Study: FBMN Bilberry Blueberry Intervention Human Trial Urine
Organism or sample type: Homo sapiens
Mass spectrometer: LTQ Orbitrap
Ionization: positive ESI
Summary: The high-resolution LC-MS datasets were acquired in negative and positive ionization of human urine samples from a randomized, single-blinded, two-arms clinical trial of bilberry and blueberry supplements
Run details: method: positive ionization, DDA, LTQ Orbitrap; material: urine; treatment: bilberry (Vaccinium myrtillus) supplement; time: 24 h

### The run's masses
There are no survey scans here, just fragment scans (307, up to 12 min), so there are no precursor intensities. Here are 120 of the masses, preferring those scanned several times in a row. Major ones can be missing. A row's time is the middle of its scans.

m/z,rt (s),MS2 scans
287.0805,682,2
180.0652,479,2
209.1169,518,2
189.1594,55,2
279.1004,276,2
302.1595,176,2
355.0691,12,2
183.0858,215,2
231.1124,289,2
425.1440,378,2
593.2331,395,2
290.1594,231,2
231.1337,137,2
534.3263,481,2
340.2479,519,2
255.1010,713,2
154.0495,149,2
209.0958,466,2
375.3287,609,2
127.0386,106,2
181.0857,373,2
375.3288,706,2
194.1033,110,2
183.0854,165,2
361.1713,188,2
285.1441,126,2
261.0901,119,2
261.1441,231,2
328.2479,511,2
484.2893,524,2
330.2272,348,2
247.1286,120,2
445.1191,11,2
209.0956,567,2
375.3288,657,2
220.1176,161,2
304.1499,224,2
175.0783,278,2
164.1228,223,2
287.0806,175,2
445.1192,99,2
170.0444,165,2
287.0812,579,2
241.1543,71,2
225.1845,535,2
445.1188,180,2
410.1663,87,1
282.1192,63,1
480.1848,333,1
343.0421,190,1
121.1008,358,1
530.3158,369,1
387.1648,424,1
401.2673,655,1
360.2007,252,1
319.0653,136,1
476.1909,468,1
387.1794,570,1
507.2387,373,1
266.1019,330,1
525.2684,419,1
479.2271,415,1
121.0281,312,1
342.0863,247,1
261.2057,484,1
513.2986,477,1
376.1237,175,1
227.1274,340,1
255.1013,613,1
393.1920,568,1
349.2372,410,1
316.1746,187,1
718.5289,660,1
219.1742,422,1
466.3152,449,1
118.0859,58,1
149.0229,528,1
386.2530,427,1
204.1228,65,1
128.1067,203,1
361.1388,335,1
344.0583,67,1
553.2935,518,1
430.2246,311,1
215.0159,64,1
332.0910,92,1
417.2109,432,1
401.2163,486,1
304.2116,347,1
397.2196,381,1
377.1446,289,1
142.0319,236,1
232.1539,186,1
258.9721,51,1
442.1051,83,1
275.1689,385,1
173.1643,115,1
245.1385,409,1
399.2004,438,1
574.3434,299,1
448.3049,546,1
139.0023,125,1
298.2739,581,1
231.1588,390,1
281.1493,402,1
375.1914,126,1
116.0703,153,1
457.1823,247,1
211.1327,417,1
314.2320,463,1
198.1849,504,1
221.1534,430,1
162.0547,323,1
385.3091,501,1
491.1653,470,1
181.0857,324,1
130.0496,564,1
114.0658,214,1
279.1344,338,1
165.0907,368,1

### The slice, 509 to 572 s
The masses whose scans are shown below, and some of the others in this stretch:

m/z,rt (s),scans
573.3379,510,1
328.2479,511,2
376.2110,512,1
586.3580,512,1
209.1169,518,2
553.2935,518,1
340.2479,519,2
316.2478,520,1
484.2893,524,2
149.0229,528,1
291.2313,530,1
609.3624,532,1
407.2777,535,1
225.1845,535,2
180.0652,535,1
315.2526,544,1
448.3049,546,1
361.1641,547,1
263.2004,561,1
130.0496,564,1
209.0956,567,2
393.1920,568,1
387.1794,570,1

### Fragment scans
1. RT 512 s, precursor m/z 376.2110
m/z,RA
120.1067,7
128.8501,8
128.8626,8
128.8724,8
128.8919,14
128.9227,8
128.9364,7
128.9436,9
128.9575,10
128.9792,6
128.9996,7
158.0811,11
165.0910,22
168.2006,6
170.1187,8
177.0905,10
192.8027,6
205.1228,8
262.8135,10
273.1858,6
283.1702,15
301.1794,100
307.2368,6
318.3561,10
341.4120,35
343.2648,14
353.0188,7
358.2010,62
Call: C21H30NO5+; most likely C21H29NO5 as [M+H]+. No structure assigned. (p = 0.72).
Peak formulas, by exact mass:
358.2010 C21H28NO4+ (loss of H2O)
301.1794 C19H25O3+ (loss of C2H5NO2)
205.1228 C13H17O2+ (loss of C8H13NO3)
177.0905 C11H13O2+ (loss of C10H17NO3)
165.0910 C10H13O2+
158.0811 C7H12NO3+

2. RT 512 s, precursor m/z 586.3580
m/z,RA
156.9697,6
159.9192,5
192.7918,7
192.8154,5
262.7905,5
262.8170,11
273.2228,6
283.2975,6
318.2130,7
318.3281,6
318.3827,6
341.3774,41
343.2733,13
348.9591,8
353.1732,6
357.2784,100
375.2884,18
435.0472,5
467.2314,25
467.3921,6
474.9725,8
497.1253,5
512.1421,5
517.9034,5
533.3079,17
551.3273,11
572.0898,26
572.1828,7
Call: C30H52NO10+; most likely C30H48O10 as [M+NH4]+. No structure assigned. (p = 0.82).
Possible structures for C30H48O10 [M+NH4]+ (probability):
deoxycholic acid 3-glucuronide, CC(CCC(=O)O)C1CCC2C3CCC4CC(OC5OC(C(=O)O)C(O)C(O)C5O)CCC4(C)C3CC(O)C12C: 19%
CC(CCC(=O)O)C1CCC2C3C(O)CC4CC(OC5OC(C(=O)O)C(O)C(O)C5O)CCC4(C)C3CCC12C: 18%
hyodeoxycholate 6-O-(beta-glucuronate), CC(CCC(=O)O)C1CCC2C3CC(OC4OC(C(=O)O)C(O)C(O)C4O)C4CC(O)CCC4(C)C3CCC12C: 14%
something else: 49%
Peak formulas, by exact mass:
533.3079 C30H45O8+ (loss of 2 H2O + NH3)
375.2884 C24H39O3+
357.2784 C24H37O2+

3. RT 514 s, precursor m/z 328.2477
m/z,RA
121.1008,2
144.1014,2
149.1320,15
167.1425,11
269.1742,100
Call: Composition C18H34NO4+; not identified further. (p = 1.00). Likely class: Fatty Acyls.
Peak formulas, by exact mass:
269.1742 C15H25O4+ (loss of C3H9N)
167.1425 C11H19O+ (loss of C7H15NO3)
149.1320 C11H17+ (loss of C7H17NO4)

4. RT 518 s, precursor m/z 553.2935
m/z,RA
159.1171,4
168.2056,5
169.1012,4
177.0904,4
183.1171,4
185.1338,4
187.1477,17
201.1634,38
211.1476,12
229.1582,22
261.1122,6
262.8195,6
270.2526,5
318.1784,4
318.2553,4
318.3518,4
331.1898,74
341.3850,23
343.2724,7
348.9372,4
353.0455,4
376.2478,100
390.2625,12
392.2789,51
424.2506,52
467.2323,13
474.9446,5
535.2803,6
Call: Best ion formula, uncertain: C28H45N2O7S+. (p = 0.58).
Peak formulas, by exact mass:
467.2323 C24H37NO6S+•
424.2506 C23H38NO4S+ (loss of C5H7NO3)
392.2789 C23H38NO4+ (loss of C5H7NO3S)
390.2625 C23H36NO4+ (loss of C5H9NO3S)
376.2478 C22H34NO4+ (loss of C6H11NO3S)
343.2724 C22H35N2O+
331.1898 C20H27O4+
261.1122 C15H17O4+
229.1582 C16H21O+
211.1476 C16H19+
201.1634 C15H21+
187.1477 C14H19+
177.0904 C11H13O2+
169.1012 C13H13+

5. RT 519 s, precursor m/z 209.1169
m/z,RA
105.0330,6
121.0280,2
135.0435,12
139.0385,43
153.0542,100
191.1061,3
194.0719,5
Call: Composition C12H17O3+; not identified further. (p = 1.00).
Peak formulas, by exact mass:
153.0542 C8H9O3+ (loss of C4H8)
139.0385 C7H7O3+ (loss of C5H10)
135.0435 C8H7O2+ (loss of C4H10O)
105.0330 C7H5O+ (loss of C5H12O2)

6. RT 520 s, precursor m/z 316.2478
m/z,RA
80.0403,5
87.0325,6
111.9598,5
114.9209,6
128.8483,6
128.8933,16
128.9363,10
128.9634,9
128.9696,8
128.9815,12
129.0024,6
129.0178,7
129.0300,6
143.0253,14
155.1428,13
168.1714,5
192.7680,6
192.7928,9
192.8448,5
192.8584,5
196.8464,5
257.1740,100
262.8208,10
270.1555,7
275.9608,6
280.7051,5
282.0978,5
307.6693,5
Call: Composition C17H34NO4+; not identified further. (p = 0.97).
Peak formulas, by exact mass:
257.1740 C14H25O4+ (loss of C3H9N)
155.1428 C10H19O+ (loss of C7H15NO3)
129.0178 C5H5O4+

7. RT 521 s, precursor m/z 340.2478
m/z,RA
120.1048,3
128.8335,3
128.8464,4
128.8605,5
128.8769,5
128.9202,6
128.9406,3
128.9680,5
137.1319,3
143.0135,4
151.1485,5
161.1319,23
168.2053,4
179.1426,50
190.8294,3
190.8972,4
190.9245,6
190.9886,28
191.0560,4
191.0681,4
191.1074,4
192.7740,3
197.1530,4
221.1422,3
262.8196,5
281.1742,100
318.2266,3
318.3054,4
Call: Composition C19H34NO4+; not identified further. (p = 0.99).
Peak formulas, by exact mass:
281.1742 C16H25O4+ (loss of C3H9N)
197.1530 C12H21O2+ (loss of C7H13NO2)
179.1426 C12H19O+ (loss of C7H15NO3)
161.1319 C12H17+ (loss of C7H17NO4)
151.1485 C11H19+ (loss of C8H15NO4)

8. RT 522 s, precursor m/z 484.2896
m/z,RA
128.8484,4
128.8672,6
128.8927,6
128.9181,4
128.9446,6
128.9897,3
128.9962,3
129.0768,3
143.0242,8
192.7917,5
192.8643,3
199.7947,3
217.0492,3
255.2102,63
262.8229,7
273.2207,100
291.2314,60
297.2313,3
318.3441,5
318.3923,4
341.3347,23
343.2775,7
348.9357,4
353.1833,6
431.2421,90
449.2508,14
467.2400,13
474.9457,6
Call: [M+NH4]+ of C25H38O8; a weak lead is Androsterone glucuronide, CC12CCC3C(CCC4CC(OC5OC(C(=O)O)C(O)C(O)C5O)CCC43C)C1CCC2=O or something close to it. (p = 0.54). Likely class: Steroids and steroid derivatives.
Peak formulas, by exact mass:
449.2508 C25H37O7+ (loss of H2O + NH3)
431.2421 C25H35O6+ (loss of 2 H2O + NH3)
291.2314 C19H31O2+ (loss of C6H11NO6)
273.2207 C19H29O+
255.2102 C19H27+

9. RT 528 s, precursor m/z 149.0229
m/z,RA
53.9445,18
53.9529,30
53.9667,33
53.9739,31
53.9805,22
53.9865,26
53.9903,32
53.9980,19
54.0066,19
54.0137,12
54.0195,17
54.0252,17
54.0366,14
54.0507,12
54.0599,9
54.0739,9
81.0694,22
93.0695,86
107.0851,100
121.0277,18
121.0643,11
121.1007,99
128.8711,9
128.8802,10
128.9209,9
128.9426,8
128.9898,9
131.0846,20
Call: Best ion formula, uncertain: C8H5O3+. May be an in-source fragment. Much of the strong signal is not assigned to this ion.

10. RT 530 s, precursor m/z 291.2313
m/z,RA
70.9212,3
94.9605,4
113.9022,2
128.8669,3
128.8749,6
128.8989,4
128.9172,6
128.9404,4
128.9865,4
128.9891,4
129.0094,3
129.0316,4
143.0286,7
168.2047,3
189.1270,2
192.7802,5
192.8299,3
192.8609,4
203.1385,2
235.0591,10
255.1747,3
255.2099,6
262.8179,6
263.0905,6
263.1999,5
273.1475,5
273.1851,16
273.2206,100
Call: C19H31O2+; most likely C19H30O2 as [M+H]+. No structure assigned. (p = 0.90).
Possible structures for C19H30O2 [M+H]+ (probability):
Dihydrotestosterone, CC12CCC3C(CCC4CC(=O)CCC43C)C1CCC2O: 20%
CC12CCC(O)CC1CCC1C3CCCC(=O)C3CCC12: 6%
CC12CCCC1C1CC(O)C3=CC(O)CCC3(C)C1CC2: 6%
something else: 68%
Peak formulas, by exact mass:
273.2206 C19H29O+ (loss of H2O)
263.1999 C17H27O2+ (loss of C2H4)
255.2099 C19H27+ (loss of 2 H2O)

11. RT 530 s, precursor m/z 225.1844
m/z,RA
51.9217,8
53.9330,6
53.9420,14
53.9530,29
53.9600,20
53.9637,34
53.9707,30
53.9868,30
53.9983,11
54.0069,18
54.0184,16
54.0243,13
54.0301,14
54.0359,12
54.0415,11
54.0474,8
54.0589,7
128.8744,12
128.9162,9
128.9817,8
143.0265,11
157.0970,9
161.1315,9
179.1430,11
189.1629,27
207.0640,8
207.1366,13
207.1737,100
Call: Best ion formula, uncertain: C14H25O2+. Much of the strong signal is not assigned to this ion.

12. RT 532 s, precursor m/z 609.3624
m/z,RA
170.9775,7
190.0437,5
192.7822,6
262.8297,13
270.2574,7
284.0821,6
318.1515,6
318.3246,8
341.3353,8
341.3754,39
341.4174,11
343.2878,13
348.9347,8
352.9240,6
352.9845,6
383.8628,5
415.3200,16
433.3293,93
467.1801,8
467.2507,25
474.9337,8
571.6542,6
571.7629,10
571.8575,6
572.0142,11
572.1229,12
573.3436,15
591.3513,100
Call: Best ion formula, uncertain: C33H53O10+. (p = 0.59).
Peak formulas, by exact mass:
591.3513 C33H51O9+ (loss of H2O)
433.3293 C27H45O4+ (loss of C6H8O6)
415.3200 C27H43O3+ (loss of C6H10O7)

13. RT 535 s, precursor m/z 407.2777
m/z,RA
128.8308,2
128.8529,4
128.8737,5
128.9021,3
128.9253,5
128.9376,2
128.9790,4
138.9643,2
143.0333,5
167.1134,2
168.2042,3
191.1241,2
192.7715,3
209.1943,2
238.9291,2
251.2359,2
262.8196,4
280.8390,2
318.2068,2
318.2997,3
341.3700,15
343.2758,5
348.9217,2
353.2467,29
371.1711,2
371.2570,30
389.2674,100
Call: Best ion formula, uncertain: C24H39O5+. (p = 0.85). Likely class: Steroids and steroid derivatives.
Peak formulas, by exact mass:
389.2674 C24H37O4+ (loss of H2O)
371.2570 C24H35O3+ (loss of 2 H2O)
353.2467 C24H33O2+ (loss of 3 H2O)
143.0333 C6H7O4+

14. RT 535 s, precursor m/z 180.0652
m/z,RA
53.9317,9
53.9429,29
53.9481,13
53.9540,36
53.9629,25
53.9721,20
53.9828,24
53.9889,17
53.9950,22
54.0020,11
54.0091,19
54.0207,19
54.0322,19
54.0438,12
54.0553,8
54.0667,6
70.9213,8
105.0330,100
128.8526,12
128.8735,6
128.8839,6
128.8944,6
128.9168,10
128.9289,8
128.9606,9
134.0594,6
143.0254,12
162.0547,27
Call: C9H10NO3+; most likely C9H9NO3 as [M+H]+. No structure assigned. Much of the strong signal is not assigned to this ion.

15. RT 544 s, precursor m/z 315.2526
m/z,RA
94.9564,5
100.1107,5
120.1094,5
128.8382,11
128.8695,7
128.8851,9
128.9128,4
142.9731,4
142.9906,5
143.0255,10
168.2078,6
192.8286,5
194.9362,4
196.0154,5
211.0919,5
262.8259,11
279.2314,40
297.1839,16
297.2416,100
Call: C18H35O4+; most likely C18H34O4 as [M+H]+. No structure assigned. (p = 0.96).
Peak formulas, by exact mass:
297.2416 C18H33O3+ (loss of H2O)
279.2314 C18H31O2+ (loss of 2 H2O)

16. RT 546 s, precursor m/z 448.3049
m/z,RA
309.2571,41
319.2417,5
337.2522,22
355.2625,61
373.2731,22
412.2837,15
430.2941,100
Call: Composition C26H42NO5+; not identified further. (p = 1.00). Likely class: Steroids and steroid derivatives.
Peak formulas, by exact mass:
430.2941 C26H40NO4+ (loss of H2O)
412.2837 C26H38NO3+ (loss of 2 H2O)
373.2731 C24H37O3+ (loss of C2H5NO2)
355.2625 C24H35O2+ (loss of C2H7NO3)
337.2522 C24H33O+
319.2417 C24H31+
309.2571 C23H33+ (loss of C3H9NO5)

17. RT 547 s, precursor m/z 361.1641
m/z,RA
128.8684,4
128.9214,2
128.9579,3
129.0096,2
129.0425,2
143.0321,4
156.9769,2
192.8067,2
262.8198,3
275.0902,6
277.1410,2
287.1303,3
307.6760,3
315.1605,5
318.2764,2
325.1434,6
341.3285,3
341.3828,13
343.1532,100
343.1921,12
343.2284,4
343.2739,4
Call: C20H25O6+; most likely C20H24O6 as [M+H]+. No structure assigned. (p = 0.79).
Peak formulas, by exact mass:
343.1532 C20H23O5+ (loss of H2O)
325.1434 C20H21O4+ (loss of 2 H2O)
275.0902 C15H15O5+ (loss of C5H10O)

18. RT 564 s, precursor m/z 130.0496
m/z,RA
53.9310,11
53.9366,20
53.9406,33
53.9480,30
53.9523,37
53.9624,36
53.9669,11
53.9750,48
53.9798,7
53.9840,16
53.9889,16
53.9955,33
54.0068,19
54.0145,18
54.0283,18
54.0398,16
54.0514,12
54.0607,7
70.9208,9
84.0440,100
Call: Composition C5H8NO3+; not identified further. A better scan would help confirm this. Much of the strong signal is not assigned to this ion.

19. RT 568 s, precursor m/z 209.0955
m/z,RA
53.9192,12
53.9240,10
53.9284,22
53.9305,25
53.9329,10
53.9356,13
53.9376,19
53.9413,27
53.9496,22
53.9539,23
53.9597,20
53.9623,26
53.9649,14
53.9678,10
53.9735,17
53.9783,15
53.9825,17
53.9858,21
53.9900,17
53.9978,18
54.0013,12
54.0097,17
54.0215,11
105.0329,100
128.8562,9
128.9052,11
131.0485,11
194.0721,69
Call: Best ion formula, uncertain: C15H13O+. Much of the strong signal is not assigned to this ion.

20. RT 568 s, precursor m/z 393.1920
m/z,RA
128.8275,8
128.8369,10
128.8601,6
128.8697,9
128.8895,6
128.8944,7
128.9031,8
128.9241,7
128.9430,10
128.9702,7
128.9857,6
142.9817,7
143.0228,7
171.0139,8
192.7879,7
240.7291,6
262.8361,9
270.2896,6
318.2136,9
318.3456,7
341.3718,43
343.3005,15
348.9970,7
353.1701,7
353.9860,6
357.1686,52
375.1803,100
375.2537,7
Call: Best ion formula, uncertain: C22H25N4O3+.

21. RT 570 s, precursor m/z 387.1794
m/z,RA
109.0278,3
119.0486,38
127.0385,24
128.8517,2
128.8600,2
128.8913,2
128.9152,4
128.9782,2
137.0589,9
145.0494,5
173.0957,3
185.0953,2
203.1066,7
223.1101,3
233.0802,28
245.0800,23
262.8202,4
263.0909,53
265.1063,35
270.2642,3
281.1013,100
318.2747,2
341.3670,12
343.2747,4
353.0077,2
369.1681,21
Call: Best ion formula, uncertain: C22H27O6+. (p = 0.85).
Peak formulas, by exact mass:
369.1681 C22H25O5+ (loss of H2O)
281.1013 C14H17O6+ (loss of C8H10)
265.1063 C14H17O5+ (loss of C8H10O)
263.0909 C14H15O5+ (loss of C8H12O)
245.0800 C14H13O4+ (loss of C8H14O2)
233.0802 C13H13O4+ (loss of C9H14O2)
203.1066 C13H15O2+ (loss of C9H12O4)
145.0494 C6H9O4+
137.0589 C8H9O2+
127.0385 C6H7O3+
119.0486 C8H7O+

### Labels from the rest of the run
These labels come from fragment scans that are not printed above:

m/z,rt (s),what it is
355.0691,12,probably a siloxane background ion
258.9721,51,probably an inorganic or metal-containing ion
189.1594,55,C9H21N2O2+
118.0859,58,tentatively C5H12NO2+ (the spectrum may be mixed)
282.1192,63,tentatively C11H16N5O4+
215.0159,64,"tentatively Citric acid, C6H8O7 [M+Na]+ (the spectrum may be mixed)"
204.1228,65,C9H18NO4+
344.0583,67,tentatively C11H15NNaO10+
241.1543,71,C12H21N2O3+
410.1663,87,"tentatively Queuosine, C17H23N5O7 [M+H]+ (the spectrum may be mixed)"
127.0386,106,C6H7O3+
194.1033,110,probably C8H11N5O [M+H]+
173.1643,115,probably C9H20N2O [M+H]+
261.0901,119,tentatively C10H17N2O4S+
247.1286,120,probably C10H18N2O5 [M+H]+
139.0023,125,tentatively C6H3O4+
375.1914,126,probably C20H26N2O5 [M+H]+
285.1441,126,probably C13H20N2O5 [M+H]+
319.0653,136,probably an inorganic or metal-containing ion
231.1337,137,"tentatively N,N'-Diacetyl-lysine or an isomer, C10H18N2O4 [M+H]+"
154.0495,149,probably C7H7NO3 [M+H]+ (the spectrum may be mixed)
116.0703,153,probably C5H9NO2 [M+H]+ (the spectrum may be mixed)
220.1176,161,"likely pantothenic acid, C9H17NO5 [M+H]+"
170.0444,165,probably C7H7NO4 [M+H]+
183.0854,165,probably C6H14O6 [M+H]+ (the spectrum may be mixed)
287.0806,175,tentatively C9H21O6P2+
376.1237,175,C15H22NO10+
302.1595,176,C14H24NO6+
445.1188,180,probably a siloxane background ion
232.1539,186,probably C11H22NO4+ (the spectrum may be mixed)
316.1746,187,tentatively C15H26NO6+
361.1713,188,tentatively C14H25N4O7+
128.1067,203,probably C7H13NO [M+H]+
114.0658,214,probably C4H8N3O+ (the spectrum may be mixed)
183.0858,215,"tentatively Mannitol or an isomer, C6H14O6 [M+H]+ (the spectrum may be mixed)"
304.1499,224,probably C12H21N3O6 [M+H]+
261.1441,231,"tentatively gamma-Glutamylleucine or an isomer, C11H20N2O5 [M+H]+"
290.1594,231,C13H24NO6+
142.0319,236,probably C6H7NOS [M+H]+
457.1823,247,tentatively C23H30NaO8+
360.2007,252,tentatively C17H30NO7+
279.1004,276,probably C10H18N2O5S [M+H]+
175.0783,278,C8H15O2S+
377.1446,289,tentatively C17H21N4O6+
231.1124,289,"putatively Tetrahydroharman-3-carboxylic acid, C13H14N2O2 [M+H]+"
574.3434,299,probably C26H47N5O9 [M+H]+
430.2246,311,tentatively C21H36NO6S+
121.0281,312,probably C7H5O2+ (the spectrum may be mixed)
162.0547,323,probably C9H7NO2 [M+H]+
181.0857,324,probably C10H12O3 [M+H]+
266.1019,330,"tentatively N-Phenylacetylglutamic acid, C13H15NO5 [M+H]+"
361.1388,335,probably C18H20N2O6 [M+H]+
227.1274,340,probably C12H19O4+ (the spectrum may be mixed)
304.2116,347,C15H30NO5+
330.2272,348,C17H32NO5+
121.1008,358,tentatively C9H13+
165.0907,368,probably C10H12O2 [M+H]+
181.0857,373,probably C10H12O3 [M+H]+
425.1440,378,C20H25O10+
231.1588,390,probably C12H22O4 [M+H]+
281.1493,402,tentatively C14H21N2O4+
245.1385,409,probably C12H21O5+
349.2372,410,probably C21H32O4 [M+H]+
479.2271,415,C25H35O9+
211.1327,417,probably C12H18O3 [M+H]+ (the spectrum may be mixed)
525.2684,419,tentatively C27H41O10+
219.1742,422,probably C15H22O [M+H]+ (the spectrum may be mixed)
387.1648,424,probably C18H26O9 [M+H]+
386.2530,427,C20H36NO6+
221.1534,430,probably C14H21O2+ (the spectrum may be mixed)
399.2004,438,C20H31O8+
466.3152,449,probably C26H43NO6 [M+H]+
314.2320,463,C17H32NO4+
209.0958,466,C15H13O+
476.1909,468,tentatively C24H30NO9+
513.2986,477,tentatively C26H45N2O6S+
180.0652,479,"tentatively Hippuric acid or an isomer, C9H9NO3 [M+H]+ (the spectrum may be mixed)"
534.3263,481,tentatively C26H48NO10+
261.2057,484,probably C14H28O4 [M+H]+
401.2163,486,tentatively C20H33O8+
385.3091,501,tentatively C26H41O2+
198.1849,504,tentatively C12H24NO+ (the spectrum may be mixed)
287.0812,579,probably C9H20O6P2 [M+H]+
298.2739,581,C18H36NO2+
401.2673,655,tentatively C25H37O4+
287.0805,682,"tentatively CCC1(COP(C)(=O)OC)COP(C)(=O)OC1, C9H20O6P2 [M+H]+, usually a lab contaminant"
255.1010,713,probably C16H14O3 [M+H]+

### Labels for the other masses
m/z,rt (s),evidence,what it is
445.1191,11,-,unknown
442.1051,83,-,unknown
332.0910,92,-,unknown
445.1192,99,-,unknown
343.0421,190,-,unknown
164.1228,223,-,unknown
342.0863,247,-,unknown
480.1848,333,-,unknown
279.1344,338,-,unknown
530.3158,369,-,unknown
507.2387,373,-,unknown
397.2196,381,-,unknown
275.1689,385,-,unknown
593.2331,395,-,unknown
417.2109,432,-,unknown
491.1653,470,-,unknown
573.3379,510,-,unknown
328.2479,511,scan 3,C18H34NO4+
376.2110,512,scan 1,probably C21H29NO5 [M+H]+
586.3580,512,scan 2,probably C30H48O10 [M+NH4]+
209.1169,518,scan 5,C12H17O3+
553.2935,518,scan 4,tentatively C28H45N2O7S+
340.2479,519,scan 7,C19H34NO4+
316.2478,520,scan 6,C17H34NO4+
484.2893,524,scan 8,"tentatively Androsterone glucuronide or an isomer, C25H38O8 [M+NH4]+"
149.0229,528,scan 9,tentatively C8H5O3+ (the spectrum may be mixed)
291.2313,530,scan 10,probably C19H30O2 [M+H]+
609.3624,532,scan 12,tentatively C33H53O10+
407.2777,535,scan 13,tentatively C24H39O5+
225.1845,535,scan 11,tentatively C14H25O2+ (the spectrum may be mixed)
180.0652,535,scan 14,probably C9H9NO3 [M+H]+ (the spectrum may be mixed)
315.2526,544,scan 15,probably C18H34O4 [M+H]+
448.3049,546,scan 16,C26H42NO5+
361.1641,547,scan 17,probably C20H24O6 [M+H]+
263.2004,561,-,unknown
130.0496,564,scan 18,probably C5H8NO3+ (the spectrum may be mixed)
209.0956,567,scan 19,tentatively C15H13O+ (the spectrum may be mixed)
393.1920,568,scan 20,tentatively C22H25N4O3+
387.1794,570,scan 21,tentatively C22H27O6+
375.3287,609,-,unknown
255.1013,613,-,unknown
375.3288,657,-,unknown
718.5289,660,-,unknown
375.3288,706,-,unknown